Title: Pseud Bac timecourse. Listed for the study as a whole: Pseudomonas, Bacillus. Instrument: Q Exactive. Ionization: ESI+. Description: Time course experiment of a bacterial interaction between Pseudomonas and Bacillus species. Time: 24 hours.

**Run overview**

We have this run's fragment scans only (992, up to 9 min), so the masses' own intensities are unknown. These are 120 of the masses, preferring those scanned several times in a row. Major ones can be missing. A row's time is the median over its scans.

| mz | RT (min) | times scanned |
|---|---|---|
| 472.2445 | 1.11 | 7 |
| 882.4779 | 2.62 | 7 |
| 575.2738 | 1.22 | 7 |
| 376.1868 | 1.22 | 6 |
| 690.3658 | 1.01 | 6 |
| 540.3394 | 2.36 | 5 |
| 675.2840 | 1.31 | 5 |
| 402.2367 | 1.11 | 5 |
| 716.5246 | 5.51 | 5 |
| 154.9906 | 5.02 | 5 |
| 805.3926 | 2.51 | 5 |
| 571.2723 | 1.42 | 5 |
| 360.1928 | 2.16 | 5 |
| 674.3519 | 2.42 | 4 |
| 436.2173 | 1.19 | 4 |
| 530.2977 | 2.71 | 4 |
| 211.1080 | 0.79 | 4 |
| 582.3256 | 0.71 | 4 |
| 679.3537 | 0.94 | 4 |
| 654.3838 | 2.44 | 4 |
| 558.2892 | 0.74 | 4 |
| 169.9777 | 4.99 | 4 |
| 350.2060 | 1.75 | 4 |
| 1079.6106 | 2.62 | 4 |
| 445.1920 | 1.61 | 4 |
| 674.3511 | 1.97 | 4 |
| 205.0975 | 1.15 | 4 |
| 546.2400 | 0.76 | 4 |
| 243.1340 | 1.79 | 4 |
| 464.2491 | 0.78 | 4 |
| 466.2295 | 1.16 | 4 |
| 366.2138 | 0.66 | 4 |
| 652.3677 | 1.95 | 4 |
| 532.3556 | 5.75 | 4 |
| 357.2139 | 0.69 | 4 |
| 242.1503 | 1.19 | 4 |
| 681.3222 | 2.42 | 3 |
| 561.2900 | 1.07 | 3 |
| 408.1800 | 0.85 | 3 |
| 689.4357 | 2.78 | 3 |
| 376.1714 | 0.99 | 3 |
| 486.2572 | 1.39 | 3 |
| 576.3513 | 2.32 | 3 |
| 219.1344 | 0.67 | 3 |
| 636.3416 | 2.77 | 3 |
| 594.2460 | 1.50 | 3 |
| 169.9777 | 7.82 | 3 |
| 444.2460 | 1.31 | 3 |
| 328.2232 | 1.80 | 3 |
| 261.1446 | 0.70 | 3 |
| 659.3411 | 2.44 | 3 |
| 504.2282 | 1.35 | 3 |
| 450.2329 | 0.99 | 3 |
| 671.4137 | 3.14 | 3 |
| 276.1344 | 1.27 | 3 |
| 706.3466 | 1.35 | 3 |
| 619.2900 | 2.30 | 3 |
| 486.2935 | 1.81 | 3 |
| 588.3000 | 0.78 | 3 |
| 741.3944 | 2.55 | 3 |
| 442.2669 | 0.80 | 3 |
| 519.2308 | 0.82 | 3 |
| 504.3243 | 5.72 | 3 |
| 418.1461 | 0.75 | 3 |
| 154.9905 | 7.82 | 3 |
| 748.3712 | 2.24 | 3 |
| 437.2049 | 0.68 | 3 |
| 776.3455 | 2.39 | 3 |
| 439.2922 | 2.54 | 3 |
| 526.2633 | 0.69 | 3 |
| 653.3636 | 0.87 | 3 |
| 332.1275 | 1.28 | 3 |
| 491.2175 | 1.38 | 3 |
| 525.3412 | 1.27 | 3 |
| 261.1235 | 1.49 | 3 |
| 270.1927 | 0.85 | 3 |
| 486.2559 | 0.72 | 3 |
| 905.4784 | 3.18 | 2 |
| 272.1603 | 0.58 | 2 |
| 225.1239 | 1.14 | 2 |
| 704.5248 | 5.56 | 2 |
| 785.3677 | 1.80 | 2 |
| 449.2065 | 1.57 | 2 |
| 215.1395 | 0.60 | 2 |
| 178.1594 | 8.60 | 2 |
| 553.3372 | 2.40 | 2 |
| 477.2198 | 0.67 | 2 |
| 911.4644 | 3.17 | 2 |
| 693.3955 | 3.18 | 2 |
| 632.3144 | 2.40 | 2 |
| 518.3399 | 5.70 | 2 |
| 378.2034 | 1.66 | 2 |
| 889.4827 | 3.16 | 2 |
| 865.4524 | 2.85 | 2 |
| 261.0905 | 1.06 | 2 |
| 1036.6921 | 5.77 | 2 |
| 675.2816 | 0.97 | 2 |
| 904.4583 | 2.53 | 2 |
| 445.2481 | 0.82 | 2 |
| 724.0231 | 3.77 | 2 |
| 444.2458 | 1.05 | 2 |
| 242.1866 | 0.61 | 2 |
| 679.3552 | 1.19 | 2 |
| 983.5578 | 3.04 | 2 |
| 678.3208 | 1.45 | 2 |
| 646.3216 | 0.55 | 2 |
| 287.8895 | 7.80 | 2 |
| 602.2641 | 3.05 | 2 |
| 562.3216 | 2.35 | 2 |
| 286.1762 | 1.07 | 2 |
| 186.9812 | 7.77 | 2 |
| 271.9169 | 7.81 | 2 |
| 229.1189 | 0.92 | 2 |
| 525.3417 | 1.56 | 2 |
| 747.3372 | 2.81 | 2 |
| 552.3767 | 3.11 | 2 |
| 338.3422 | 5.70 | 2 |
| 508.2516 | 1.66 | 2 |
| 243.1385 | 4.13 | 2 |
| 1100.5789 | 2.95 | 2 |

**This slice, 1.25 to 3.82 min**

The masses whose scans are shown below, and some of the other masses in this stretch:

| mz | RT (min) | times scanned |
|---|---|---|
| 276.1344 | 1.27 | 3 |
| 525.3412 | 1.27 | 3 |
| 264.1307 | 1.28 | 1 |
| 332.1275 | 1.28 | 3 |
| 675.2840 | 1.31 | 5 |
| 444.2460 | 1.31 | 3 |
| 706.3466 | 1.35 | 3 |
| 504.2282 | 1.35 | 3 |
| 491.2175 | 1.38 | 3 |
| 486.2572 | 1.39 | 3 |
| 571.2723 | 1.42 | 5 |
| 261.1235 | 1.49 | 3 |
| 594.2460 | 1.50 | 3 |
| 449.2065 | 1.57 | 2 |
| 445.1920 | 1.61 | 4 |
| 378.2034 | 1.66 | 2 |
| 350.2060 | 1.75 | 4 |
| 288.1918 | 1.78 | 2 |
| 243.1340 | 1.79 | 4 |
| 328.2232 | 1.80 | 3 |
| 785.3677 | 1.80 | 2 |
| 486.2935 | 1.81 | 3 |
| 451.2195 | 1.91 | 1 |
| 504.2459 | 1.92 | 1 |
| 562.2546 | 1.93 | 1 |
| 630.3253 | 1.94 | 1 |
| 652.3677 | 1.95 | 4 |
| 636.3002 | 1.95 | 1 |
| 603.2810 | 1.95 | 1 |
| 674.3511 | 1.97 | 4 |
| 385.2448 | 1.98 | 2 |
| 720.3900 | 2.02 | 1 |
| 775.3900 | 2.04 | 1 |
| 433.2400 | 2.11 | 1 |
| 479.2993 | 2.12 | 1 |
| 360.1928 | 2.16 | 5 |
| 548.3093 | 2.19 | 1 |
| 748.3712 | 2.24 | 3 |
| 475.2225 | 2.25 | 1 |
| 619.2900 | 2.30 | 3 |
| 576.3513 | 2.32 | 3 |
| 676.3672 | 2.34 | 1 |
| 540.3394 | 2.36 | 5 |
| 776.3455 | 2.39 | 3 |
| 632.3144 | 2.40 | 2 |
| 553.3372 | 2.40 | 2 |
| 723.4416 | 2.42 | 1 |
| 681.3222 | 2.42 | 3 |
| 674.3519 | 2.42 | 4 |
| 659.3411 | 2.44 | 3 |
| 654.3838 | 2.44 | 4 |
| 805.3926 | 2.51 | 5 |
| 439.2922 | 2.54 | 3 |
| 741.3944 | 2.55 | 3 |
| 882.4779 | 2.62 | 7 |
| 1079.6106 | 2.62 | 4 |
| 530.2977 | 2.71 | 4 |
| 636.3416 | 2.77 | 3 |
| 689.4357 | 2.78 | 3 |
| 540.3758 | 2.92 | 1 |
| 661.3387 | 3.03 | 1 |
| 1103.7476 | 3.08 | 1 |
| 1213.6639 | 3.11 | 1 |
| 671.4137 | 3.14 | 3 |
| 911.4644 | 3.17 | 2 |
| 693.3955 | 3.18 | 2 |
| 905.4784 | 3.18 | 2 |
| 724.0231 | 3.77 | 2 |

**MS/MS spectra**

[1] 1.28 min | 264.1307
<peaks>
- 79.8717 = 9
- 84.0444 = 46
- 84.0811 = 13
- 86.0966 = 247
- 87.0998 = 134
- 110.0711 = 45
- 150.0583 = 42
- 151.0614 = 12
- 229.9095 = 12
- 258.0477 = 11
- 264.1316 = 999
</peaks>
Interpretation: Low-mass fragments fit 110.0711 C5H8N3+, 86.0966 C5H12N+, 84.0811 C5H10N+, 84.0444 C4H6NO+. No confident formula. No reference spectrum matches.

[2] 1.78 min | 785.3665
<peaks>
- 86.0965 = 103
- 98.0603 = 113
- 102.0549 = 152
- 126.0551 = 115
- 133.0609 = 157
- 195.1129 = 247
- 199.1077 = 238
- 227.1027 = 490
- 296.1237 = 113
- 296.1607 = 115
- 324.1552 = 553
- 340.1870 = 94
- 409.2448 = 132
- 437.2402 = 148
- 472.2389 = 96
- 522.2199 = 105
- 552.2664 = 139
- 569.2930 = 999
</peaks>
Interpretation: Ion C33H53N8O14+, likely [M+H]+ of C33H52N8O14; structure open. (p = 0.81).
Fragment ions:
- m/z 86.0965 C5H12N+
- m/z 98.0603 C5H8NO+
- m/z 102.0549 C4H8NO2+
- m/z 126.0551 C6H8NO2+
- m/z 133.0609 C4H9N2O3+
- m/z 195.1129 C10H15N2O2+
- m/z 199.1077 C9H15N2O3+
- m/z 227.1027 C10H15N2O4+
- m/z 296.1237 C13H18N3O5+
- m/z 296.1607 C14H22N3O4+
- m/z 324.1552 C15H22N3O5+

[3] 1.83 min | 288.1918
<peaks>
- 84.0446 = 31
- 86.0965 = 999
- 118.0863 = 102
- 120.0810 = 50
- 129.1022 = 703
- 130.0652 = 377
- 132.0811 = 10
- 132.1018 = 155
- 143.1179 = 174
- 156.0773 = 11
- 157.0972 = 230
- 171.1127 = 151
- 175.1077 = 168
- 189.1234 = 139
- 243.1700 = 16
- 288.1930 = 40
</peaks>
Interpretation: Ion C13H26N3O4+, likely [M+H]+ of C13H25N3O4; structure open. (p = 0.99).
Chance of each structure for C13H25N3O4 [M+H]+:
- Gly-Val-Leu, CC(C)CC(NC(=O)C(NC(=O)CN)C(C)C)C(=O)O, p=10%
- Gly-Leu-Val, CC(C)CC(NC(=O)CN)C(=O)NC(C(=O)O)C(C)C, p=8%
- Leu-Gly-Val, CC(C)CC(N)C(=O)NCC(=O)NC(C(=O)O)C(C)C, p=7%
- Gly-Ile-Val, CCC(C)C(NC(=O)CN)C(=O)NC(C(=O)O)C(C)C, p=6%
- Gly-Val-Ile, CCC(C)C(NC(=O)C(NC(=O)CN)C(C)C)C(=O)O, p=5%
- other, p=64%
Fragment ions:
- m/z 86.0965 C5H12N+
- m/z 118.0863 C5H12NO2+ loss of C8H14N2O2
- m/z 120.0810 C8H10N+
- m/z 129.1022 C6H13N2O+ loss of C7H13NO3
- m/z 130.0652 C9H8N+
- m/z 132.1018 C6H14NO2+ loss of C7H12N2O2
- m/z 143.1179 C7H15N2O+ loss of C6H11NO3
- m/z 157.0972 C7H13N2O2+ loss of C6H13NO2
- m/z 171.1127 C8H15N2O2+ loss of C5H11NO2
- m/z 175.1077 C7H15N2O3+ loss of C6H11NO
- m/z 189.1234 C8H17N2O3+ loss of C5H9NO
- m/z 288.1930 C13H26N3O4+ (precursor)

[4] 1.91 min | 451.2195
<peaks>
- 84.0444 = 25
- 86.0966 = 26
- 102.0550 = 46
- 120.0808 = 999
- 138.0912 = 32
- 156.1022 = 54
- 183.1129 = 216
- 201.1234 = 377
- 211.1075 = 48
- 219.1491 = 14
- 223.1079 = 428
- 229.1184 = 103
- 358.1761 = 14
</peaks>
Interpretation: Ion formula C21H31N4O7+; adduct and structure open. (p = 1.00).
Fragment ions:
- m/z 102.0550 C4H8NO2+
- m/z 120.0808 C8H10N+
- m/z 156.1022 C8H14NO2+
- m/z 183.1129 C9H15N2O2+
- m/z 201.1234 C9H17N2O3+
- m/z 211.1075 C10H15N2O3+
- m/z 223.1079 C11H15N2O3+
- m/z 229.1184 C10H17N2O4+

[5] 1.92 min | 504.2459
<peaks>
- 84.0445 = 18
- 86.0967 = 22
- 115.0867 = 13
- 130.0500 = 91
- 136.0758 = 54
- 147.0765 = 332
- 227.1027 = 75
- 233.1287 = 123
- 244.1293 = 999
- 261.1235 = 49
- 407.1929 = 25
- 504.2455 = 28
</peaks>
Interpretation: Ion formula C24H34N5O7+; adduct and structure open. (p = 1.00).
Fragment ions:
- m/z 130.0500 C5H8NO3+
- m/z 136.0758 C8H10NO+
- m/z 147.0765 C5H11N2O3+
- m/z 227.1027 C10H15N2O4+
- m/z 233.1287 C13H17N2O2+
- m/z 244.1293 C10H18N3O4+
- m/z 261.1235 C14H17N2O3+
- m/z 504.2455 C24H34N5O7+ (precursor)

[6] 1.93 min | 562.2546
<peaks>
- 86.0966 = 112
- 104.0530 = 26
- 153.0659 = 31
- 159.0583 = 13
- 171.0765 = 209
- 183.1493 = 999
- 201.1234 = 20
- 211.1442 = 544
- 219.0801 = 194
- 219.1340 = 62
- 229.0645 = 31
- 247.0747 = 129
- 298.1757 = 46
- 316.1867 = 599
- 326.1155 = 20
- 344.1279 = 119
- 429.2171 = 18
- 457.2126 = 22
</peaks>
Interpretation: Ion C23H40N5O9S+, likely [M+H]+ of C23H39N5O9S; structure open. (p = 1.00). Class: Polypeptides.
Chance of each structure for C23H39N5O9S [M+H]+:
- CCC(C)C(NC(=O)C1CCCN1C(=O)C(CCSC)NC(=O)C(N)CC(=O)O)C(=O)NC(CO)C(=O)O (in silico), p=11%
- CSCCC(NC(=O)C(N)CC(=O)O)C(=O)N1CCCC1C(=O)NC(CC(C)C)C(=O)NC(CO)C(=O)O (in silico), p=6%
- other, p=83%
Fragment ions:
- m/z 86.0966 C5H12N+
- m/z 171.0765 C7H11N2O3+
- m/z 183.1493 C10H19N2O+
- m/z 211.1442 C11H19N2O2+
- m/z 219.1340 C9H19N2O4+
- m/z 298.1757 C14H24N3O4+
- m/z 316.1867 C14H26N3O5+
- m/z 344.1279 C14H22N3O5S+

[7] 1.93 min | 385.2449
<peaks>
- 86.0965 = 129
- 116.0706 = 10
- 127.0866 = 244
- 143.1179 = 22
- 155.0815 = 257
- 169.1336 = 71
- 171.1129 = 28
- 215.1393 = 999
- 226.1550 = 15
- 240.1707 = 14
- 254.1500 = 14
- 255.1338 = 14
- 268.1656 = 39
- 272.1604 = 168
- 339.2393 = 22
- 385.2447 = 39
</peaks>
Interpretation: Ion formula C18H33N4O5+; adduct and structure open. (p = 1.00).
Fragment ions:
- m/z 86.0965 C5H12N+
- m/z 127.0866 C6H11N2O+
- m/z 155.0815 C7H11N2O2+
- m/z 169.1336 C9H17N2O+
- m/z 215.1393 C10H19N2O3+ loss of C8H14N2O2
- m/z 272.1604 C12H22N3O4+ loss of C6H11NO
- m/z 385.2447 C18H33N4O5+ (precursor)

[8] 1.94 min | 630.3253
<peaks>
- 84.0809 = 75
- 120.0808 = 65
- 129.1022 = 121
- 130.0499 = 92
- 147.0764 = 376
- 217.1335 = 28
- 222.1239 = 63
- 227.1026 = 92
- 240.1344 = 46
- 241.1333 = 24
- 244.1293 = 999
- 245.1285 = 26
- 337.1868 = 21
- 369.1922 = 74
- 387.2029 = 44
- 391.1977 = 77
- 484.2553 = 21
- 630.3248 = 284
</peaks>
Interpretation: Ion C30H44N7O8+, likely [M+H]+ of C30H43N7O8; structure open. (p = 0.98).
Chance of each structure for C30H43N7O8 [M+H]+:
- NCCCCC(NC(=O)C1CCC(=O)N1)C(=O)NC(Cc1ccccc1)C(=O)N1CCCC1C(=O)NC(CCC(N)=O)C(=O)O (in silico), p=23%
- other, p=77%
Fragment ions:
- m/z 84.0809 C5H10N+
- m/z 120.0808 C8H10N+
- m/z 129.1022 C6H13N2O+
- m/z 130.0499 C5H8NO3+
- m/z 147.0764 C5H11N2O3+
- m/z 222.1239 C11H16N3O2+
- m/z 227.1026 C10H15N2O4+
- m/z 240.1344 C11H18N3O3+
- m/z 244.1293 C10H18N3O4+
- m/z 391.1977 C19H27N4O5+
- m/z 630.3248 C30H44N7O8+ (precursor)

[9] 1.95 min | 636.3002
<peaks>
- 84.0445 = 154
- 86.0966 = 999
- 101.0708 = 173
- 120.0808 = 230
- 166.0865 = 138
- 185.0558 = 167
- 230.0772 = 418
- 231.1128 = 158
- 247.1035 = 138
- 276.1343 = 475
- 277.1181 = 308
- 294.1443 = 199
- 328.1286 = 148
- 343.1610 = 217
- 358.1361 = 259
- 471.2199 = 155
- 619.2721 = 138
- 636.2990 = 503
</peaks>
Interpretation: Ion C28H42N7O10+, likely [M+H]+ of C28H41N7O10; structure open. (p = 1.00).
Chance of each structure for C28H41N7O10 [M+H]+:
- CCC(C)C(N)C(=O)NC(CC(N)=O)C(=O)NC(CC(=O)O)C(=O)NC(CCC(N)=O)C(=O)NC(Cc1ccccc1)C(=O)O (in silico), p=13%
- other, p=87%
Fragment ions:
- m/z 84.0445 C4H6NO+
- m/z 86.0966 C5H12N+
- m/z 101.0708 C4H9N2O+
- m/z 120.0808 C8H10N+
- m/z 166.0865 C9H12NO2+
- m/z 185.0558 C7H9N2O4+
- m/z 230.0772 C8H12N3O5+
- m/z 231.1128 C13H15N2O2+
- m/z 247.1035 C8H15N4O5+
- m/z 276.1343 C14H18N3O3+
- m/z 277.1181 C14H17N2O4+
- m/z 294.1443 C14H20N3O4+
- m/z 328.1286 C17H18N3O4+
- m/z 358.1361 C13H20N5O7+
- m/z 471.2199 C19H31N6O8+ loss of C9H11NO2
- m/z 619.2721 C28H39N6O10+ loss of NH3
- m/z 636.2990 C28H42N7O10+ (precursor)

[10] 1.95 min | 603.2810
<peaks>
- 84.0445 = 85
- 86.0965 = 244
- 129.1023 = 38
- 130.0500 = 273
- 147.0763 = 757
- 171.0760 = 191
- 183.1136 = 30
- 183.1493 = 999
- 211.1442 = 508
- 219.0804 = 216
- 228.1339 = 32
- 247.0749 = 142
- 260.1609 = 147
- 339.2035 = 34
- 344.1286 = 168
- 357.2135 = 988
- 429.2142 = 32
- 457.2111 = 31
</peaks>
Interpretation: Ion C25H43N6O9S+, likely [M+H]+ of C25H42N6O9S; structure open. (p = 1.00).
Chance of each structure for C25H42N6O9S [M+H]+:
- CSCCC(NC(=O)C(N)CC(=O)O)C(=O)N1CCCC1C(=O)NC(CC(C)C)C(=O)NC(CCC(N)=O)C(=O)O (in silico), p=7%
- CCC(C)C(NC(=O)C1CCCN1C(=O)C(CCSC)NC(=O)C(N)CC(=O)O)C(=O)NC(CCC(N)=O)C(=O)O (in silico), p=4%
- other, p=89%
Fragment ions:
- m/z 84.0445 C4H6NO+
- m/z 86.0965 C5H12N+
- m/z 130.0500 C5H8NO3+
- m/z 147.0763 C5H11N2O3+
- m/z 171.0760 C7H11N2O3+
- m/z 183.1493 C10H19N2O+
- m/z 211.1442 C11H19N2O2+
- m/z 260.1609 C11H22N3O4+
- m/z 344.1286 C14H22N3O5S+

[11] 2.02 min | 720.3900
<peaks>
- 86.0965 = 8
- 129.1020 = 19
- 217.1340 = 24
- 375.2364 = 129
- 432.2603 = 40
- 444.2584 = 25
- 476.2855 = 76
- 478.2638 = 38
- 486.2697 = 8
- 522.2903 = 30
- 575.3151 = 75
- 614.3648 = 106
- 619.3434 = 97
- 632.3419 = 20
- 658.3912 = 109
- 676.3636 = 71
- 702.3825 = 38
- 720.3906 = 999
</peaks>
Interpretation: Ion C32H55N7NaO10+, likely [M+Na]+ of C32H55N7O10; structure open. (p = 0.95). Class: Polypeptides.
Fragment ions:
- m/z 86.0965 C5H12N+
- m/z 129.1020 C6H13N2O+
- m/z 217.1340 C13H17N2O+
- m/z 575.3151 C26H44N6NaO7+ loss of C6H11NO3
- m/z 632.3419 C30H46N7O8+
- m/z 658.3912 C31H53N7NaO7+ loss of CH2O3
- m/z 676.3636 C30H51N7NaO9+ loss of C2H4O
- m/z 702.3825 C32H53N7NaO9+ loss of H2O
- m/z 720.3906 C32H55N7NaO10+ (precursor)

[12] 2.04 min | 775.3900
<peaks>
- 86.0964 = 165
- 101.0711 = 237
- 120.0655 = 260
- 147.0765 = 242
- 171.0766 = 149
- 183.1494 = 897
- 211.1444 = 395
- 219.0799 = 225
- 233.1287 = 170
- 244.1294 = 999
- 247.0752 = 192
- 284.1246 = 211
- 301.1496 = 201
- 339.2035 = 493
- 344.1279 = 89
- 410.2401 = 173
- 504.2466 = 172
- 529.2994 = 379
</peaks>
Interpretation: Low-mass fragments fit 171.0766 C7H11N2O3+, 147.0765 C5H11N2O3+, 120.0655 C4H10NO3+, 101.0711 C4H9N2O+, 86.0964 C5H12N+. No confident formula. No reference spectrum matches.

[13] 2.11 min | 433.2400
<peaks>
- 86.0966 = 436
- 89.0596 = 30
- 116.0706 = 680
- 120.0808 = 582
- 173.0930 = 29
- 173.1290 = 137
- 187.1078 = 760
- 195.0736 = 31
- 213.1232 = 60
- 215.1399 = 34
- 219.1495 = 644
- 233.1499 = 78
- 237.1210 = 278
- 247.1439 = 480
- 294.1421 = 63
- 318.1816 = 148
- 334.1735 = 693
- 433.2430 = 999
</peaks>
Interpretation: Ion C19H35N4O5S+, likely [M+H]+ of C19H34N4O5S; structure open. What was isolated is the M+2 isotope of that ion. (p = 0.74)

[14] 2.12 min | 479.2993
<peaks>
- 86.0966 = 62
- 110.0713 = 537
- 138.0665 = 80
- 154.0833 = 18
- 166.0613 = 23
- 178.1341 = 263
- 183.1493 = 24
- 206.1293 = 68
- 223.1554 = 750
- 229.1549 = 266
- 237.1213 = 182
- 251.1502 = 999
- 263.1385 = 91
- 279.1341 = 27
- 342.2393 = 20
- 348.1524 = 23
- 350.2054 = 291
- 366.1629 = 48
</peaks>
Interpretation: Ion C23H39N6O5+, likely [M+H]+ of C23H38N6O5; structure open. (p = 0.90).
Chance of each structure for C23H38N6O5 [M+H]+:
- CC(C)CC(NC(=O)C1CCCN1C(=O)C(CC(C)C)NC(=O)C(N)Cc1cnc[nH]1)C(=O)O (in silico), p=11%
- other, p=89%
Fragment ions:
- m/z 86.0966 C5H12N+
- m/z 110.0713 C5H8N3+
- m/z 138.0665 C6H8N3O+
- m/z 178.1341 C10H16N3+
- m/z 206.1293 C11H16N3O+
- m/z 223.1554 C11H19N4O+
- m/z 229.1549 C11H21N2O3+
- m/z 237.1213 C10H15N5O2+•
- m/z 251.1502 C12H19N4O2+
- m/z 263.1385 C14H19N2O3+
- m/z 350.2054 C16H26N6O3+•

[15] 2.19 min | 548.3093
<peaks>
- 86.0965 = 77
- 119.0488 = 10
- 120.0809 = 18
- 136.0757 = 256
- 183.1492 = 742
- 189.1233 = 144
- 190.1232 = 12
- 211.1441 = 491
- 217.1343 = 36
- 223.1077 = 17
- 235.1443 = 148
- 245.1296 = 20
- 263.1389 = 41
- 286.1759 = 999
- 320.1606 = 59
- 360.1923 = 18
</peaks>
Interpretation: Ion C27H42N5O7+, likely [M+H]+ of C27H41N5O7; structure open. (p = 1.00). Class: Polypeptides.
Chance of each structure for C27H41N5O7 [M+H]+:
- CC(C)CC(NC(=O)C1CCCN1C(=O)C(NC(=O)C(N)Cc1ccc(O)cc1)C(C)C)C(=O)NCC(=O)O (in silico), p=6%
- CCC(C)C(NC(=O)C1CCCN1C(=O)C(NC(=O)C(N)Cc1ccc(O)cc1)C(C)C)C(=O)NCC(=O)O (in silico), p=5%
- other, p=89%
Fragment ions:
- m/z 86.0965 C5H12N+
- m/z 136.0757 C8H10NO+
- m/z 183.1492 C10H19N2O+
- m/z 189.1233 C8H17N2O3+
- m/z 211.1441 C11H19N2O2+
- m/z 235.1443 C13H19N2O2+
- m/z 263.1389 C14H19N2O3+
- m/z 286.1759 C13H24N3O4+
- m/z 320.1606 C16H22N3O4+

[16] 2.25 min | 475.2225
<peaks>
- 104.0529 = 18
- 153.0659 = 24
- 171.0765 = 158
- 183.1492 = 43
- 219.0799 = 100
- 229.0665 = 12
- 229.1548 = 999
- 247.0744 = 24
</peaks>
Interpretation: Ion formula C20H35N4O7S+; adduct and structure open. (p = 1.00).
Fragment ions:
- m/z 171.0765 C7H11N2O3+
- m/z 183.1492 C10H19N2O+
- m/z 229.1548 C11H21N2O3+

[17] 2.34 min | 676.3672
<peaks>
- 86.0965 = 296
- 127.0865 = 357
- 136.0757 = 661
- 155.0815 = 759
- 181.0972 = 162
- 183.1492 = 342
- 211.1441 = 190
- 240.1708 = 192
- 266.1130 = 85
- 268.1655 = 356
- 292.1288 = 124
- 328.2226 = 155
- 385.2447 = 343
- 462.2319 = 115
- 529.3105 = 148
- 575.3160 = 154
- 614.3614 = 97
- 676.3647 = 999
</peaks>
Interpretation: Ion C32H50N7O9+, likely [M+H]+ of C32H49N7O9; structure open. (p = 0.99).
Chance of each structure for C32H49N7O9 [M+H]+:
- CC(C)CC(NC(=O)C1CCCN1C(=O)CNC(=O)C(CCC(N)=O)NC(=O)C(N)Cc1ccc(O)cc1)C(=O)NC(C(=O)O)C(C)C (in silico), p=11%
- other, p=89%
Fragment ions:
- m/z 86.0965 C5H12N+
- m/z 127.0865 C6H11N2O+
- m/z 136.0757 C8H10NO+
- m/z 155.0815 C7H11N2O2+
- m/z 181.0972 C9H13N2O2+
- m/z 183.1492 C10H19N2O+
- m/z 211.1441 C11H19N2O2+
- m/z 240.1708 C12H22N3O2+
- m/z 266.1130 C12H16N3O4+
- m/z 268.1655 C13H22N3O3+
- m/z 292.1288 C14H18N3O4+
- m/z 328.2226 C16H30N3O4+
- m/z 462.2319 C17H32N7O8+
- m/z 676.3647 C32H50N7O9+ (precursor)

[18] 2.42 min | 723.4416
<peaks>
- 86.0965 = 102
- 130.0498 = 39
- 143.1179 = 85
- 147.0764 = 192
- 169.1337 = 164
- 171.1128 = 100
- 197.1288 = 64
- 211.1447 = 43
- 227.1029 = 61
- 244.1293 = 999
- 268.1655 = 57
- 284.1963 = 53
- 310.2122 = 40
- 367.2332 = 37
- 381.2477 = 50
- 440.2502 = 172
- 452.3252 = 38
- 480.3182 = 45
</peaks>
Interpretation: Ion C34H59N8O9+, likely [M+H]+ of C34H58N8O9; structure open. (p = 0.95).
Fragment ions:
- m/z 86.0965 C5H12N+
- m/z 143.1179 C7H15N2O+
- m/z 147.0764 C5H11N2O3+
- m/z 169.1337 C9H17N2O+
- m/z 171.1128 C8H15N2O2+
- m/z 197.1288 C10H17N2O2+
- m/z 211.1447 C11H19N2O2+
- m/z 227.1029 C10H15N2O4+
- m/z 244.1293 C10H18N3O4+
- m/z 268.1655 C13H22N3O3+
- m/z 284.1963 C14H26N3O3+
- m/z 310.2122 C16H28N3O3+
- m/z 381.2477 C18H37O8+
- m/z 440.2502 C20H34N5O6+

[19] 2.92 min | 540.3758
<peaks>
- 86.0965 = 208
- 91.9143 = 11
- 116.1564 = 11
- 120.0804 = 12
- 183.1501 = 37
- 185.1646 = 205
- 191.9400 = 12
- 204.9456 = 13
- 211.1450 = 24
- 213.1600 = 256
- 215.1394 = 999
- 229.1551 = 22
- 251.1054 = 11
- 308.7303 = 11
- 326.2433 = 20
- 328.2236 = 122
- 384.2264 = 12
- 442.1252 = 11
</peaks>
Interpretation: Ion C27H50N5O6+, likely [M+H]+ of C27H49N5O6; structure open. (p = 0.96).
Fragment ions:
- m/z 86.0965 C5H12N+
- m/z 185.1646 C10H21N2O+
- m/z 213.1600 C11H21N2O2+
- m/z 215.1394 C10H19N2O3+
- m/z 328.2236 C16H30N3O4+

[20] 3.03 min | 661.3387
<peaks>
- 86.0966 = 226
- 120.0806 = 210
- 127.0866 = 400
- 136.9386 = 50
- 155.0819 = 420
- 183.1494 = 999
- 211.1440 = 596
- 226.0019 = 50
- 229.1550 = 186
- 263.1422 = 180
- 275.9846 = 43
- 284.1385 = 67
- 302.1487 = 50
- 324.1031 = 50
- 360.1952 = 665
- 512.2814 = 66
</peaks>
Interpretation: Ion C32H49N6O7S+, likely [M+H]+ of C32H48N6O7S; structure open. (p = 0.95).
Chance of each structure for C32H48N6O7S [M+H]+:
- CSCCC(NC(=O)C(CC(C)C)NC(=O)C1CCCN1C(=O)C(Cc1ccccc1)NC(=O)C1CCCN1C(=O)CN)C(=O)O (in silico), p=16%
- CCC(C)C(NC(=O)C1CCCN1C(=O)C(Cc1ccccc1)NC(=O)C1CCCN1C(=O)CN)C(=O)NC(CCSC)C(=O)O (in silico), p=5%
- other, p=79%
Fragment ions:
- m/z 86.0966 C5H12N+
- m/z 120.0806 C8H10N+
- m/z 127.0866 C6H11N2O+
- m/z 155.0819 C7H11N2O2+
- m/z 183.1494 C10H19N2O+
- m/z 211.1440 C11H19N2O2+
- m/z 226.0019 C5H8NO7S+
- m/z 229.1550 C11H21N2O3+
- m/z 324.1031 C22H14NO2+

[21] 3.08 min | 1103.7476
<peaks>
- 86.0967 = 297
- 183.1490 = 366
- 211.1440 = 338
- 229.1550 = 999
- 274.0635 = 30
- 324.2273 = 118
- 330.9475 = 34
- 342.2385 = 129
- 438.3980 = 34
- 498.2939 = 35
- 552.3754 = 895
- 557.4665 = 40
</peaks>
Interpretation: Ion formula C56H99N10O12+; adduct and structure open. (p = 0.95).
Fragment ions:
- m/z 86.0967 C5H12N+
- m/z 183.1490 C10H19N2O+
- m/z 211.1440 C11H19N2O2+
- m/z 229.1550 C11H21N2O3+
- m/z 342.2385 C17H32N3O4+

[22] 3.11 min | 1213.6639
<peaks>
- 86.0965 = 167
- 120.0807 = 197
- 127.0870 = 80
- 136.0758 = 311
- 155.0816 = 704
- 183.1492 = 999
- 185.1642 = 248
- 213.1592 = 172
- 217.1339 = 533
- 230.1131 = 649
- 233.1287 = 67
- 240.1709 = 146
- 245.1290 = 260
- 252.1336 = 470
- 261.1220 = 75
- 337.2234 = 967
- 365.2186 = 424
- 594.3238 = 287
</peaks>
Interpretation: Ion formula C61H89N12O14+; adduct and structure open. (p = 0.98).
Fragment ions:
- m/z 86.0965 C5H12N+
- m/z 120.0807 C8H10N+
- m/z 127.0870 C6H11N2O+
- m/z 136.0758 C8H10NO+
- m/z 155.0816 C7H11N2O2+
- m/z 183.1492 C10H19N2O+
- m/z 185.1642 C10H21N2O+
- m/z 213.1592 C11H21N2O2+
- m/z 217.1339 C13H17N2O+
- m/z 230.1131 C9H16N3O4+
- m/z 233.1287 C13H17N2O2+
- m/z 240.1709 C12H22N3O2+
- m/z 245.1290 C14H17N2O2+
- m/z 252.1336 C12H18N3O3+

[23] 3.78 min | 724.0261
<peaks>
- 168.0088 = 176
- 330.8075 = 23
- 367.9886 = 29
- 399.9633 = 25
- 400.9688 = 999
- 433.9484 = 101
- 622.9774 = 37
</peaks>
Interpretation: Tentative formulas, best first: C25H19NNaO23+, score 0.09. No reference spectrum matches.

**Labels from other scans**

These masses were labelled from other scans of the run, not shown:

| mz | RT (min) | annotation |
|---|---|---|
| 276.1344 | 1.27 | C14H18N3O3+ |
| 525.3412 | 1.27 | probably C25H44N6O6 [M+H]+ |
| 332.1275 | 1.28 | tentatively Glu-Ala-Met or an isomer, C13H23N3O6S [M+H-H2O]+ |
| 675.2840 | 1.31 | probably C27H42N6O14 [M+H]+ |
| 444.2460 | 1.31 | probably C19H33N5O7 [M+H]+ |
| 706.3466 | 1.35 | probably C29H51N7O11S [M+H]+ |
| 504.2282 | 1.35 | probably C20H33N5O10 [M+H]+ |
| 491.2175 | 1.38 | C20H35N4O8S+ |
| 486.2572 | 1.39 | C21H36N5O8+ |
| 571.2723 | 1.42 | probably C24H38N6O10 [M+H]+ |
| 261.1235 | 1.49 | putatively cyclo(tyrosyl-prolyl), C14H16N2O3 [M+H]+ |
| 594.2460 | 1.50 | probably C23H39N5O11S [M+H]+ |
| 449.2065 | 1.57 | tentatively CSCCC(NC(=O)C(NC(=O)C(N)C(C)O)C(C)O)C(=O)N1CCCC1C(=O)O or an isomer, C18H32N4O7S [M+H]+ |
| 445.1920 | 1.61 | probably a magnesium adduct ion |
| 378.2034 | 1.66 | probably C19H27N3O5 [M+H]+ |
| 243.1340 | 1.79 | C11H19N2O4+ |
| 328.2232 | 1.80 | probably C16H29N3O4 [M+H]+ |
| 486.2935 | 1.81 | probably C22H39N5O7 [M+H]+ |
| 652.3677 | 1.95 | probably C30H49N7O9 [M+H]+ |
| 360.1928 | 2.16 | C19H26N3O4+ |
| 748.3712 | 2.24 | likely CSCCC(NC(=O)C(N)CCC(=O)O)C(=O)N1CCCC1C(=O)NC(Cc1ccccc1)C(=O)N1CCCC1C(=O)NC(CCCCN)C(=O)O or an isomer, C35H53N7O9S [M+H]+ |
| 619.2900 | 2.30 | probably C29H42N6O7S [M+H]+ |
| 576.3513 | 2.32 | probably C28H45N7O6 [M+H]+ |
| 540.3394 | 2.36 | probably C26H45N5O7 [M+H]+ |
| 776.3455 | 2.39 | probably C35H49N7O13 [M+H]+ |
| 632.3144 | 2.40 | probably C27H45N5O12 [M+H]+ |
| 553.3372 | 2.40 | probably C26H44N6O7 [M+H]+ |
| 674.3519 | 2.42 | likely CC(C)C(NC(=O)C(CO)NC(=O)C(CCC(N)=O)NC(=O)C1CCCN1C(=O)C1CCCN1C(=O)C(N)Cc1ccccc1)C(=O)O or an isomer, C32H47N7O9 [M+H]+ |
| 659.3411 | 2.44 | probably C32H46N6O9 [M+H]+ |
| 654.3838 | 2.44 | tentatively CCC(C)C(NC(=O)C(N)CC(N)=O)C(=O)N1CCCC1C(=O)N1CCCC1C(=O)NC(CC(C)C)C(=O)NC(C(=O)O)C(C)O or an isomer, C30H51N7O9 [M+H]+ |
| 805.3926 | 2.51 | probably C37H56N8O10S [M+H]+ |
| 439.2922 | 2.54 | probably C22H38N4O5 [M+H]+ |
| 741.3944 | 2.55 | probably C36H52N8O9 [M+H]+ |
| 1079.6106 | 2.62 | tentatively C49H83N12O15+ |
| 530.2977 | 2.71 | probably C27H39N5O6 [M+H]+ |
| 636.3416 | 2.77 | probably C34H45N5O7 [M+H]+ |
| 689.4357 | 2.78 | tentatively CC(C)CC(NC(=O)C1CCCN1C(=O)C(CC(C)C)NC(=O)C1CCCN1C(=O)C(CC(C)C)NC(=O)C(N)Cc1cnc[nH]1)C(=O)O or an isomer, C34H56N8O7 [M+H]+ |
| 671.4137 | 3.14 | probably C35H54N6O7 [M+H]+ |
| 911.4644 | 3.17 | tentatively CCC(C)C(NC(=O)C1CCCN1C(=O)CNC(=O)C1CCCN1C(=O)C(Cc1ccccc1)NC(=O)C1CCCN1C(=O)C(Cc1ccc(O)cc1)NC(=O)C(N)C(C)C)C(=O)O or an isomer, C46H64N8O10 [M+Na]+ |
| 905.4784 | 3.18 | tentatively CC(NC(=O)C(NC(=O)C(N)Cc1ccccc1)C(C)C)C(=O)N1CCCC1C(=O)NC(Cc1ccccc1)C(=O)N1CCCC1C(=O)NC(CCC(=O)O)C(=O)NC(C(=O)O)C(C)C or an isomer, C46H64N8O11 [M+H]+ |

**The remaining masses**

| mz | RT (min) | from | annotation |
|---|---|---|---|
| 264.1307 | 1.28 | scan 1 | unknown |
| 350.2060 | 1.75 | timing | probably [M+Na]+ of the molecule that gives 328.2232 (C16H29N3O4) |
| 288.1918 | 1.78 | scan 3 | probably C13H25N3O4 [M+H]+ |
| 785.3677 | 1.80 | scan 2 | probably C33H52N8O14 [M+H]+ |
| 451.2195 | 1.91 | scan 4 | C21H31N4O7+ |
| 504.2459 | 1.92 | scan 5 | C24H34N5O7+ |
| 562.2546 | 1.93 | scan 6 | probably C23H39N5O9S [M+H]+ |
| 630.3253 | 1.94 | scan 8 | probably C30H43N7O8 [M+H]+ |
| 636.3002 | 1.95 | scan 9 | probably C28H41N7O10 [M+H]+ |
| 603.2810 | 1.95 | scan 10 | probably C25H42N6O9S [M+H]+ |
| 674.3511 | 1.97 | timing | probably [M+Na]+ of the molecule that gives 652.3677 (C30H49N7O9) |
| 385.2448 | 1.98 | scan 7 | C18H33N4O5+ |
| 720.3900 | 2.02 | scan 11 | probably C32H55N7O10 [M+Na]+ |
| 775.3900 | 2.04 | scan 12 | unknown |
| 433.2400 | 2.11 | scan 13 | perhaps an isotope peak of C19H35N4O5S+ |
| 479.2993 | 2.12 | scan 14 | probably C23H38N6O5 [M+H]+ |
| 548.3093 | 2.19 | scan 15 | probably C27H41N5O7 [M+H]+ |
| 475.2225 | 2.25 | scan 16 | C20H35N4O7S+ |
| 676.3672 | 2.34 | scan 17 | probably C32H49N7O9 [M+H]+ |
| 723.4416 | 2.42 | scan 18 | probably C34H58N8O9 [M+H]+ |
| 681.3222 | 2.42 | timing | probably [M+Na]+ of the molecule that gives 659.3411 (C32H46N6O9) |
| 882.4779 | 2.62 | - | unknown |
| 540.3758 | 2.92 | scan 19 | probably C27H49N5O6 [M+H]+ |
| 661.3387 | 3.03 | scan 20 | probably C32H48N6O7S [M+H]+ |
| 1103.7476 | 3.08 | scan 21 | C56H99N10O12+ |
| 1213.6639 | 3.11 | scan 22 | C61H89N12O14+ |
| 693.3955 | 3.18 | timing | probably [M+Na]+ of the molecule that gives 671.4137 (C35H54N6O7) |
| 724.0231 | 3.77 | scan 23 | unknown |

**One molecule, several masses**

- At 1.80 min, 2 masses probably come from one molecule, C16H29N3O4: 328.2232 [M+H]+ and 350.2060 [M+Na]+.
- At 1.95 min, 2 masses probably come from one molecule, C30H49N7O9: 652.3677 [M+H]+ and 674.3511 [M+Na]+.
- At 2.44 min, 2 masses probably come from one molecule, C32H46N6O9: 659.3411 [M+H]+ and 681.3222 [M+Na]+.
- At 3.14 min, 2 masses probably come from one molecule, C35H54N6O7: 671.4137 [M+H]+ and 693.3955 [M+Na]+.